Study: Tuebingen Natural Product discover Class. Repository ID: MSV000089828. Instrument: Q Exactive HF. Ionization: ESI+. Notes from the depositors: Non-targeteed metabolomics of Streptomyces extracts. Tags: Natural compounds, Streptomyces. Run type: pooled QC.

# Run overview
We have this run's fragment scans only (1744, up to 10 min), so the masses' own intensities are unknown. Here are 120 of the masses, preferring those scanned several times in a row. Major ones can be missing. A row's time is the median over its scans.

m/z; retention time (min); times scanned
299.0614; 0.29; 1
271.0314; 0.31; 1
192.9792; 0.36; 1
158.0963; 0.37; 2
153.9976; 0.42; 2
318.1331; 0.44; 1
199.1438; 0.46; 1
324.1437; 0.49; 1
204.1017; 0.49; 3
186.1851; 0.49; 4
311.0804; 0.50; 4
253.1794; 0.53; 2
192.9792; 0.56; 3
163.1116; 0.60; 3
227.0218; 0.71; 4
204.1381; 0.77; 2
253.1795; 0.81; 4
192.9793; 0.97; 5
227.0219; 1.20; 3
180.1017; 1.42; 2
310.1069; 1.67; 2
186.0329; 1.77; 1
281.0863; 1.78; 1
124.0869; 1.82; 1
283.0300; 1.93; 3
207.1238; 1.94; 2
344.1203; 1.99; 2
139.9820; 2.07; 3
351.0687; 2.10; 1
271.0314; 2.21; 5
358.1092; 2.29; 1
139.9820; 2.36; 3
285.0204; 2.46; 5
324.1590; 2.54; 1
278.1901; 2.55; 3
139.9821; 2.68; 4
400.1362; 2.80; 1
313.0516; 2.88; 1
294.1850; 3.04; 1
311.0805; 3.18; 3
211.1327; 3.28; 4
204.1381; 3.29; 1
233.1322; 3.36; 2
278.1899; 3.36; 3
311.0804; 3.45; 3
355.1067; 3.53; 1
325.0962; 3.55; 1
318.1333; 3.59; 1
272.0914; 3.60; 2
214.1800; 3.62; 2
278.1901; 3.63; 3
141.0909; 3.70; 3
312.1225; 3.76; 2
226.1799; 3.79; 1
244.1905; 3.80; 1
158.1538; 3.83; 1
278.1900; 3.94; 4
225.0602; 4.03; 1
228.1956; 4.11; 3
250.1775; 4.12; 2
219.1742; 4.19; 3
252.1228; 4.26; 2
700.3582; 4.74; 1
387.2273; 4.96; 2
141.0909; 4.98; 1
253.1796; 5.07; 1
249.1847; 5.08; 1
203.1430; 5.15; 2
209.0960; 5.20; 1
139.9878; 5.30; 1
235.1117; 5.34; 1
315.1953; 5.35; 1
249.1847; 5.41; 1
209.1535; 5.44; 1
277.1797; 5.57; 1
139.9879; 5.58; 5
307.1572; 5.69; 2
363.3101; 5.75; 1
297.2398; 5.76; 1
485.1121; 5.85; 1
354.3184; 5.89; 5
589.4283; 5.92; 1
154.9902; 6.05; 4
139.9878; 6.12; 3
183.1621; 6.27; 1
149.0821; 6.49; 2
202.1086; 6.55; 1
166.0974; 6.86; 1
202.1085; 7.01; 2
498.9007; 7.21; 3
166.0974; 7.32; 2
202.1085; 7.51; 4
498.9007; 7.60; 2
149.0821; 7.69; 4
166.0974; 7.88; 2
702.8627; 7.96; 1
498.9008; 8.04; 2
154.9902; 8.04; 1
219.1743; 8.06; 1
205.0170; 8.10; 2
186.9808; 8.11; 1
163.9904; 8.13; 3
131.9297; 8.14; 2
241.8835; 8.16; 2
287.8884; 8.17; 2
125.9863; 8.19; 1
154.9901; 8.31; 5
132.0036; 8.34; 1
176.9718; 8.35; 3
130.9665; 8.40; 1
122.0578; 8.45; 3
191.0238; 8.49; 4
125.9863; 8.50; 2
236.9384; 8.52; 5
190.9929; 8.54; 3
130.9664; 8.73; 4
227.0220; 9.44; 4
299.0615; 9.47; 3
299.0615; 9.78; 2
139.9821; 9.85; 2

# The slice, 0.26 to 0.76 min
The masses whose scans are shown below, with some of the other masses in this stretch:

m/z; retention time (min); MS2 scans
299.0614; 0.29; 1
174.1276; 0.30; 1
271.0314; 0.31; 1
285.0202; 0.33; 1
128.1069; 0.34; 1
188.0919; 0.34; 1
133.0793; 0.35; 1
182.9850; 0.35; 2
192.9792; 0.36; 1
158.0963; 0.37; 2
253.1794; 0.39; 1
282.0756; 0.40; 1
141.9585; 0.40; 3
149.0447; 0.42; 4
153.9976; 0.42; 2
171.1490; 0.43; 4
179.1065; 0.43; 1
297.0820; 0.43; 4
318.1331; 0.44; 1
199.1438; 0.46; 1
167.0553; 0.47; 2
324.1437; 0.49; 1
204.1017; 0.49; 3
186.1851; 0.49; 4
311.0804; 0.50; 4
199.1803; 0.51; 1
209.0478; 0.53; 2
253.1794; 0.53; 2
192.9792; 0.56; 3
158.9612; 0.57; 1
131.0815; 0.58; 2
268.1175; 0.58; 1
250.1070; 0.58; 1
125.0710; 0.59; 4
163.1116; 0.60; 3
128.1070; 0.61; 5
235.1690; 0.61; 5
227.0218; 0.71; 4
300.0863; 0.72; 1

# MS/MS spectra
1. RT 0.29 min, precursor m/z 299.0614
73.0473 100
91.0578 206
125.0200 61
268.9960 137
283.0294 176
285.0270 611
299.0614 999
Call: Likely metal adduct ion. Confidence 0.52.

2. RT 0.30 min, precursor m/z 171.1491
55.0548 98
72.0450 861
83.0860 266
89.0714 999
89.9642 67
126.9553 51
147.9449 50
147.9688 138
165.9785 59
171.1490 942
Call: Assigned ions: 89.0714 C3H9N2O+, 83.0860 C6H11+, 72.0450 C3H6NO+. Tentatively 3-Cyclohexyl-1,1-dimethylurea, CN(C)C(=O)NC1CCCCC1 (C9H18N2O, [M+H]+). Confidence 0.57.
Candidates for C9H18N2O [M+H]+, with the chance of each: 3-Cyclohexyl-1,1-dimethylurea, CN(C)C(=O)NC1CCCCC1 (0.57) | not listed (0.43)

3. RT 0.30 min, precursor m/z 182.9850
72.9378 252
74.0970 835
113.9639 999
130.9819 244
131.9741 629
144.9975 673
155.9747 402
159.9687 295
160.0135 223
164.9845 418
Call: Likely inorganic or metal-containing ion. Confidence 0.80.

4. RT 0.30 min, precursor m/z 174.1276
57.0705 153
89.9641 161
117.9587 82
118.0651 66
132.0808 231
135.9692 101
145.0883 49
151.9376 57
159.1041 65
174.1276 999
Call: Peaks explained: 132.0808 C9H10N+, 118.0651 C8H8N+, 57.0705 C4H9+. Ion C12H16N+, likely [M+H]+ of C12H15N; structure open. Confidence 0.82.
Candidates for C12H15N [M+H]+, with the chance of each: 2,2,4-Trimethyl-1,2-dihydroquinoline, CC1=CC(C)(C)Nc2ccccc21 (0.36) | 3-tert-butyl-1H-indole, CC(C)(C)c1c[nH]c2ccccc12 (0.06) | 2-tert-butyl-3H-indole, CC(C)(C)C1=Nc2ccccc2C1 (0.04) | not listed (0.54)

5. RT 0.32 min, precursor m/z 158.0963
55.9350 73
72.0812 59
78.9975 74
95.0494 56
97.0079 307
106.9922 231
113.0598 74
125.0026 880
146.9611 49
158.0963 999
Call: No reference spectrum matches. No confident formula.

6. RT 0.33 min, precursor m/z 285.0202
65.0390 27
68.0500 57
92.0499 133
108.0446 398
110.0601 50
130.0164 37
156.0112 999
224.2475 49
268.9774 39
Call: Peaks explained: 156.0112 C6H6NO2S+, 108.0446 C6H6NO+, 92.0499 C6H6N+, 68.0500 C4H6N+. [M+H]+, C10H9ClN4O2S, Nc1ccc(S(=O)(=O)Nc2ccc(Cl)nn2)cc1, Sulfachloropyridazine [level 2]

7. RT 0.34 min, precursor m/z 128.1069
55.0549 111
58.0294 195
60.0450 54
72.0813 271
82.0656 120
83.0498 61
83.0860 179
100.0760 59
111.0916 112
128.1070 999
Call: Fragment formulas: 83.0860 C6H11+, 82.0656 C5H8N+, 72.0813 C4H10N+, 58.0294 C2H4NO+. Composition C7H14NO+; not identified further. Confidence 0.98.

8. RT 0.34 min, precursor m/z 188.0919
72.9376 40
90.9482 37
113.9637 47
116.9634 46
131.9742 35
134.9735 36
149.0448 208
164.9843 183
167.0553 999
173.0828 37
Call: Likely siloxane background ion. Confidence 0.95.

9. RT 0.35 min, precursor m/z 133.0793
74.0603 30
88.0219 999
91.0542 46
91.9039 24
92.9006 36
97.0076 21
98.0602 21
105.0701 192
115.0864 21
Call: Ion C5H13N2S+, likely [M+H]+ of C5H12N2S; structure open. This scan alone may not settle the call. Confidence 0.90.
Candidates for C5H12N2S [M+H]+, with the chance of each: Tetramethylthiourea, CN(C)C(=S)N(C)C (0.13) | N,N'-Diethylthiourea, CCNC(=S)NCC (0.06) | not listed (0.81)

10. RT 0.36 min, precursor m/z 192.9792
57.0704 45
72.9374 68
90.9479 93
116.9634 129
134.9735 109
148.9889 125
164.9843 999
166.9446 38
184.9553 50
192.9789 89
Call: Likely inorganic or metal-containing ion. Confidence 0.80.

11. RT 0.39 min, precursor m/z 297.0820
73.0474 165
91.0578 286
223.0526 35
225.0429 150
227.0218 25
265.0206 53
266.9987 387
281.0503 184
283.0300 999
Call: Probably not a sample metabolite as such: iron adduct ion, FeC10H25O4S+. Confidence 0.68.

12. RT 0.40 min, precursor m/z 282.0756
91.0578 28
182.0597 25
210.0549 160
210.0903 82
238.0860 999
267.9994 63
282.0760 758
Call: Ion C16H12NO4+, likely [M+H]+ of C16H11NO4; structure open. Confidence 0.81.

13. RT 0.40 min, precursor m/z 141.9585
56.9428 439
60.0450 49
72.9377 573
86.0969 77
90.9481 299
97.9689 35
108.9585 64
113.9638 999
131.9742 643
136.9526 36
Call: Likely inorganic or metal-containing ion. Confidence 0.80.

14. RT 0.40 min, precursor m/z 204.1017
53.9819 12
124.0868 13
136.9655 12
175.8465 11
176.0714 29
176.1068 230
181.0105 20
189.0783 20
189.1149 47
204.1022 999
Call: Fragments: 176.1068 C11H14NO+, 176.0714 C10H10NO2+. Composition C12H14NO2+; not identified further. Confidence 0.99.

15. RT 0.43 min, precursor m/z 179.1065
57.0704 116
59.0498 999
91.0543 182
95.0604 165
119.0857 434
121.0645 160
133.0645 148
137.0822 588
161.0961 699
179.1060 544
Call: Ion C11H15O2+, likely [M+H]+ of C11H14O2; structure open. Confidence 0.92.
Candidates for C11H14O2 [M+H]+, with the chance of each: 1-[4-(2-hydroxypropan-2-yl)phenyl]ethanone, CC(=O)c1ccc(C(C)(C)O)cc1 (0.18) | 1-[3-(2-hydroxypropan-2-yl)phenyl]ethanone, CC(=O)c1cccc(C(C)(C)O)c1 (0.03) | not listed (0.79)

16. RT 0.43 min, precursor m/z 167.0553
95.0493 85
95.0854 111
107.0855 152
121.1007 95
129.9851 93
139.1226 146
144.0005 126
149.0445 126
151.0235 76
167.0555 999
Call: Likely siloxane background ion. This scan alone may not settle the call. Confidence 0.93.

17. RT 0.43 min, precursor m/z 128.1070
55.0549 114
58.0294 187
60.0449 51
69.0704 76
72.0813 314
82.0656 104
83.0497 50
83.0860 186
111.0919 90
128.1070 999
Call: Composition C7H14NO+; not identified further. Confidence 0.97.

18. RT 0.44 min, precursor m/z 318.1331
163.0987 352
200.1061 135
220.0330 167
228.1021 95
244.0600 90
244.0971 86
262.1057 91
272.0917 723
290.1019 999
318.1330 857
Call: Fragment formulas: 290.1019 C15H16NO5+, 272.0917 C15H14NO4+, 244.0600 C13H10NO4+, 228.1021 C14H14NO2+. Ion C17H20NO5+, likely [M+H]+ of C17H19NO5; structure open. Confidence 0.84.

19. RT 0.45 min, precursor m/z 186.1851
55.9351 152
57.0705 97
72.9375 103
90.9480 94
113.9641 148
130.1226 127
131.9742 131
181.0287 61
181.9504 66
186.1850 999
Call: Best ion formula, uncertain: C11H24NO+. This scan alone may not settle the call.

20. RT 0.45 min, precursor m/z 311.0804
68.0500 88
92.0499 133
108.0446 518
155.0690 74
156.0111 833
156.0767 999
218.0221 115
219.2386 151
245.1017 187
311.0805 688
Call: Putatively Sulfadimethoxine (C12H14N4O4S, [M+H]+): COc1cc(NS(=O)(=O)c2ccc(N)cc2)nc(OC)n1 The isomer Sulfadoxine (COc1ncnc(NS(=O)(=O)c2ccc(N)cc2)c1OC) fits about as well.

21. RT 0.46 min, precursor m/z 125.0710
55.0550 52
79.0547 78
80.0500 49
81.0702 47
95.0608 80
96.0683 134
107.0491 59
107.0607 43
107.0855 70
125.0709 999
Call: Composition C6H9N2O+; not identified further. Confidence 1.00.

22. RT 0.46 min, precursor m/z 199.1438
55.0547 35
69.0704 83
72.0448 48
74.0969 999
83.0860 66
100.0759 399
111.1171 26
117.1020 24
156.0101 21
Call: Composition C10H19N2O2+; not identified further. Confidence 0.95.

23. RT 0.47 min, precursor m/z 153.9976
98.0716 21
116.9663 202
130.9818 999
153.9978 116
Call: Likely inorganic or metal-containing ion. Confidence 0.80.

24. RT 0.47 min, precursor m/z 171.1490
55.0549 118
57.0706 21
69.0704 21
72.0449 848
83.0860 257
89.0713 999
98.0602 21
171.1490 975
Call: Assigned product ions: 89.0713 C3H9N2O+, 72.0449 C3H6NO+. Ion C9H19N2O+, likely [M+H]+ of C9H18N2O; structure open. Confidence 0.90.
Candidates for C9H18N2O [M+H]+, with the chance of each: 3-Cyclohexyl-1,1-dimethylurea, CN(C)C(=O)NC1CCCCC1 (0.28) | not listed (0.72)

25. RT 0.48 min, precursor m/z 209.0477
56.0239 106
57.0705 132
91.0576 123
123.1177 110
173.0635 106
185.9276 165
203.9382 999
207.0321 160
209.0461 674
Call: Likely inorganic or metal-containing ion. Confidence 0.80.

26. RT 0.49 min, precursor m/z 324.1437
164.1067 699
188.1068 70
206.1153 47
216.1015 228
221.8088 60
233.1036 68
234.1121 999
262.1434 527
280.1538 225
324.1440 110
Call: Best ion formula, uncertain: C16H22NO6+. Confidence 0.63.

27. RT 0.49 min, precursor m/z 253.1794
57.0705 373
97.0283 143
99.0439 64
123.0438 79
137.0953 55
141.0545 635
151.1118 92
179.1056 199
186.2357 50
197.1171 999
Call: Fragments: 197.1171 C11H17O3+, 141.0545 C7H9O3+, 57.0705 C4H9+. Ion C15H25O3+, likely [M+H]+ of C15H24O3; structure open. Confidence 0.95.
Candidates for C15H24O3 [M+H]+, with the chance of each: 5,7-ditert-butyl-8-oxabicyclo[3.2.1]octane-3,6-dione, CC(C)(C)C1C(=O)C2(C(C)(C)C)CC(=O)CC1O2 (0.09) | CC(C)(C)CC(=O)C=CC=CC(=O)OC(C)(C)C (in silico) (0.04) | not listed (0.87)

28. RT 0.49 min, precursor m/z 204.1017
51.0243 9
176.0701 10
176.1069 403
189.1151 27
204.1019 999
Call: Composition C12H14NO2+; not identified further. Confidence 0.99.

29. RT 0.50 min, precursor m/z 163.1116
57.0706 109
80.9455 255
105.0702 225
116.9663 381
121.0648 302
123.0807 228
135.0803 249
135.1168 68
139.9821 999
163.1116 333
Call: Best ion formula, uncertain: C11H15O+. This spectrum alone may not be enough to confirm it. Much of the strong signal is not assigned to this ion.

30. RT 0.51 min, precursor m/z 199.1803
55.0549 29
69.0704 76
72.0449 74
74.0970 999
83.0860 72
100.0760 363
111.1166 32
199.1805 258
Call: Peaks explained: 100.0760 C5H10NO+, 74.0970 C4H12N+. Ion C11H23N2O+, likely [M+H]+ of C11H22N2O; structure open. Confidence 0.96.
Candidates for C11H22N2O [M+H]+, with the chance of each: 3-cyclohexyl-1,1-diethylurea, CCN(CC)C(=O)NC1CCCCC1 (0.20) | not listed (0.80)

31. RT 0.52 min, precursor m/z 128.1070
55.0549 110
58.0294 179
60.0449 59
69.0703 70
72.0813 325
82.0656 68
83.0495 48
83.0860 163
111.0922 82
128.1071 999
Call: Composition C7H14NO+; not identified further. Confidence 0.97.

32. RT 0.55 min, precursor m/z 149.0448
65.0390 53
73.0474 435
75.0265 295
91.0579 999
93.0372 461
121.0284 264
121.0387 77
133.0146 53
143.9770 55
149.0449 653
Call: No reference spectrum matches. No confident formula.

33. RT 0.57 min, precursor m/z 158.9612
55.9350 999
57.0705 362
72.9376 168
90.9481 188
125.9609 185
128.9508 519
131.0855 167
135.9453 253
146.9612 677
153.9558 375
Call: Likely inorganic or metal-containing ion. Confidence 0.80.

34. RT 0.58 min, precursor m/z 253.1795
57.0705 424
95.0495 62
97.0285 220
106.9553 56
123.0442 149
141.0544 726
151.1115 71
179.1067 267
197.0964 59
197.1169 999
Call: Fragments: 197.1169 C11H17O3+, 179.1067 C11H15O2+, 141.0544 C7H9O3+, 57.0705 C4H9+. Ion C15H25O3+, likely [M+H]+ of C15H24O3; structure open. Confidence 0.94.
Candidates for C15H24O3 [M+H]+, with the chance of each: 5,7-ditert-butyl-8-oxabicyclo[3.2.1]octane-3,6-dione, CC(C)(C)C1C(=O)C2(C(C)(C)C)CC(=O)CC1O2 (0.09) | CC(C)(C)CC(=O)C=CC=CC(=O)OC(C)(C)C (in silico) (0.04) | not listed (0.87)

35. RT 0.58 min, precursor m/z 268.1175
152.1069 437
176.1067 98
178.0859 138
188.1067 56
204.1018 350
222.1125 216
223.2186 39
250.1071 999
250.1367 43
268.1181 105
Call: Assigned product ions: 250.1071 C13H16NO4+, 204.1018 C12H14NO2+, 152.1069 C9H14NO+. Ion C13H18NO5+, likely [M+H]+ of C13H17NO5; structure open. Confidence 0.89.

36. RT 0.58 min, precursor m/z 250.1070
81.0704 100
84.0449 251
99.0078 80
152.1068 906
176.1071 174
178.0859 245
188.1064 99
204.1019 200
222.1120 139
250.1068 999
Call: Comes out with scan 35, and together they fit one molecule, C13H17NO5, as [M+H]+ there and [M+H-H2O]+ here. That would make the ion C13H16NO4+.

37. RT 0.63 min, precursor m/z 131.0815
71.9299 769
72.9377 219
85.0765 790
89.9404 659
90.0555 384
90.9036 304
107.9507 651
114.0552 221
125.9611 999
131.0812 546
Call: Best ion formula, uncertain: C5H11N2O2+. Much of the strong signal is not assigned to this ion.

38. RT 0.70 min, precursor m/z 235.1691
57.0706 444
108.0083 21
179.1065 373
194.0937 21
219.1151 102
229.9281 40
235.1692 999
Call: Tentatively 3,5-Ditert-butyl-4-hydroxybenzaldehyde, CC(C)(C)c1cc(C=O)cc(C(C)(C)C)c1O (C15H22O2, [M+H]+). Confidence 0.52.
Candidates for C15H22O2 [M+H]+, with the chance of each: 3,5-Ditert-butyl-4-hydroxybenzaldehyde, CC(C)(C)c1cc(C=O)cc(C(C)(C)C)c1O (0.52) | 3,5-Di-tert-butylsalicylaldehyde, CC(C)(C)c1cc(C=O)c(O)c(C(C)(C)C)c1 (0.05) | not listed (0.43)

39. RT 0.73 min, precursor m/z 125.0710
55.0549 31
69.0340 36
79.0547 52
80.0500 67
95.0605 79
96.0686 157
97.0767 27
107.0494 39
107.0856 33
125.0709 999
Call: Fragment formulas: 95.0605 C5H7N2+, 80.0500 C5H6N+, 69.0340 C4H5O+, 55.0549 C4H7+. Ion C6H9N2O+, likely [M+H]+ of C6H8N2O; structure open. Confidence 0.73.

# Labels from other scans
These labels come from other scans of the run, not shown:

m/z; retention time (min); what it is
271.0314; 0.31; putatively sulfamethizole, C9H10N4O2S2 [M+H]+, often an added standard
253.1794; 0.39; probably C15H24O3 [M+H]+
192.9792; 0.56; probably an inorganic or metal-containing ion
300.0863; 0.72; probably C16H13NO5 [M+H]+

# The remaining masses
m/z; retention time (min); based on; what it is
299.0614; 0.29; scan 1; probably a metal adduct ion
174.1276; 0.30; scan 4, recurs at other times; probably C12H15N [M+H]+ (perhaps background, or a peak's tail)
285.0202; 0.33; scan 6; putatively Sulfachloropyridazine, C10H9ClN4O2S [M+H]+, often an added standard
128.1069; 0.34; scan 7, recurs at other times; C7H14NO+ (perhaps background, or a peak's tail)
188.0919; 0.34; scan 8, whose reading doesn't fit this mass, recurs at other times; unknown (perhaps background, or a peak's tail)
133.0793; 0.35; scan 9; probably C5H12N2S [M+H]+
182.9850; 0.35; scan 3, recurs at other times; probably an inorganic or metal-containing ion (perhaps background, or a peak's tail)
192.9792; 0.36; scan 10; probably an inorganic or metal-containing ion
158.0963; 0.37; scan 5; unknown
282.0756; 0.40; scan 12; probably C16H11NO4 [M+H]+
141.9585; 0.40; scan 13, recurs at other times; probably an inorganic or metal-containing ion (perhaps background, or a peak's tail)
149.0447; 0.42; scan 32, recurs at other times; unknown (perhaps background, or a peak's tail)
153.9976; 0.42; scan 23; probably an inorganic or metal-containing ion
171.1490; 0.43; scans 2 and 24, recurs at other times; tentatively 3-Cyclohexyl-1,1-dimethylurea, C9H18N2O [M+H]+ (perhaps background, or a peak's tail)
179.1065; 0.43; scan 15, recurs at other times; probably C11H14O2 [M+H]+ (perhaps background, or a peak's tail)
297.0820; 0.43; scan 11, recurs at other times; probably an iron adduct ion (perhaps background, or a peak's tail)
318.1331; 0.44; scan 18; probably C17H19NO5 [M+H]+
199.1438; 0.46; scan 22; C10H19N2O2+
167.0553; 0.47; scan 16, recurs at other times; probably a siloxane background ion (perhaps background, or a peak's tail)
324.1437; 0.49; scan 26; tentatively C16H22NO6+
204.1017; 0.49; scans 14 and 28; C12H14NO2+
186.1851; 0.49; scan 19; tentatively C11H24NO+
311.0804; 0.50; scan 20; putatively Sulfadimethoxine or an isomer, C12H14N4O4S [M+H]+, often an added standard
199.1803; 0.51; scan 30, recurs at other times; probably C11H22N2O [M+H]+ (perhaps background, or a peak's tail)
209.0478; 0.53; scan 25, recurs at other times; probably an inorganic or metal-containing ion (perhaps background, or a peak's tail)
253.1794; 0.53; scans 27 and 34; probably C15H24O3 [M+H]+
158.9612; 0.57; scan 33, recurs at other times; probably an inorganic or metal-containing ion (perhaps background, or a peak's tail)
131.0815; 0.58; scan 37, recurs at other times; tentatively C5H11N2O2+ (the spectrum may be mixed) (perhaps background, or a peak's tail)
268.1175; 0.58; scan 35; probably C13H17NO5 [M+H]+
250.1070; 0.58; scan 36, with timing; probably [M+H-H2O]+ of the molecule that gives 268.1175 (C13H17NO5)
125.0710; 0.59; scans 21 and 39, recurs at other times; probably C6H8N2O [M+H]+ (perhaps background, or a peak's tail)
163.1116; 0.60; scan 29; tentatively C11H15O+ (the spectrum may be mixed)
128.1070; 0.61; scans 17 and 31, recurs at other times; C7H14NO+ (perhaps background, or a peak's tail)
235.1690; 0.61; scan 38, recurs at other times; tentatively 3,5-Ditert-butyl-4-hydroxybenzaldehyde, C15H22O2 [M+H]+, usually a lab contaminant (perhaps background, or a peak's tail)
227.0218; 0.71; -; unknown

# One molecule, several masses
- At 0.58 min, 2 masses probably come from one molecule, C13H17NO5: 268.1175 [M+H]+ and 250.1070 [M+H-H2O]+.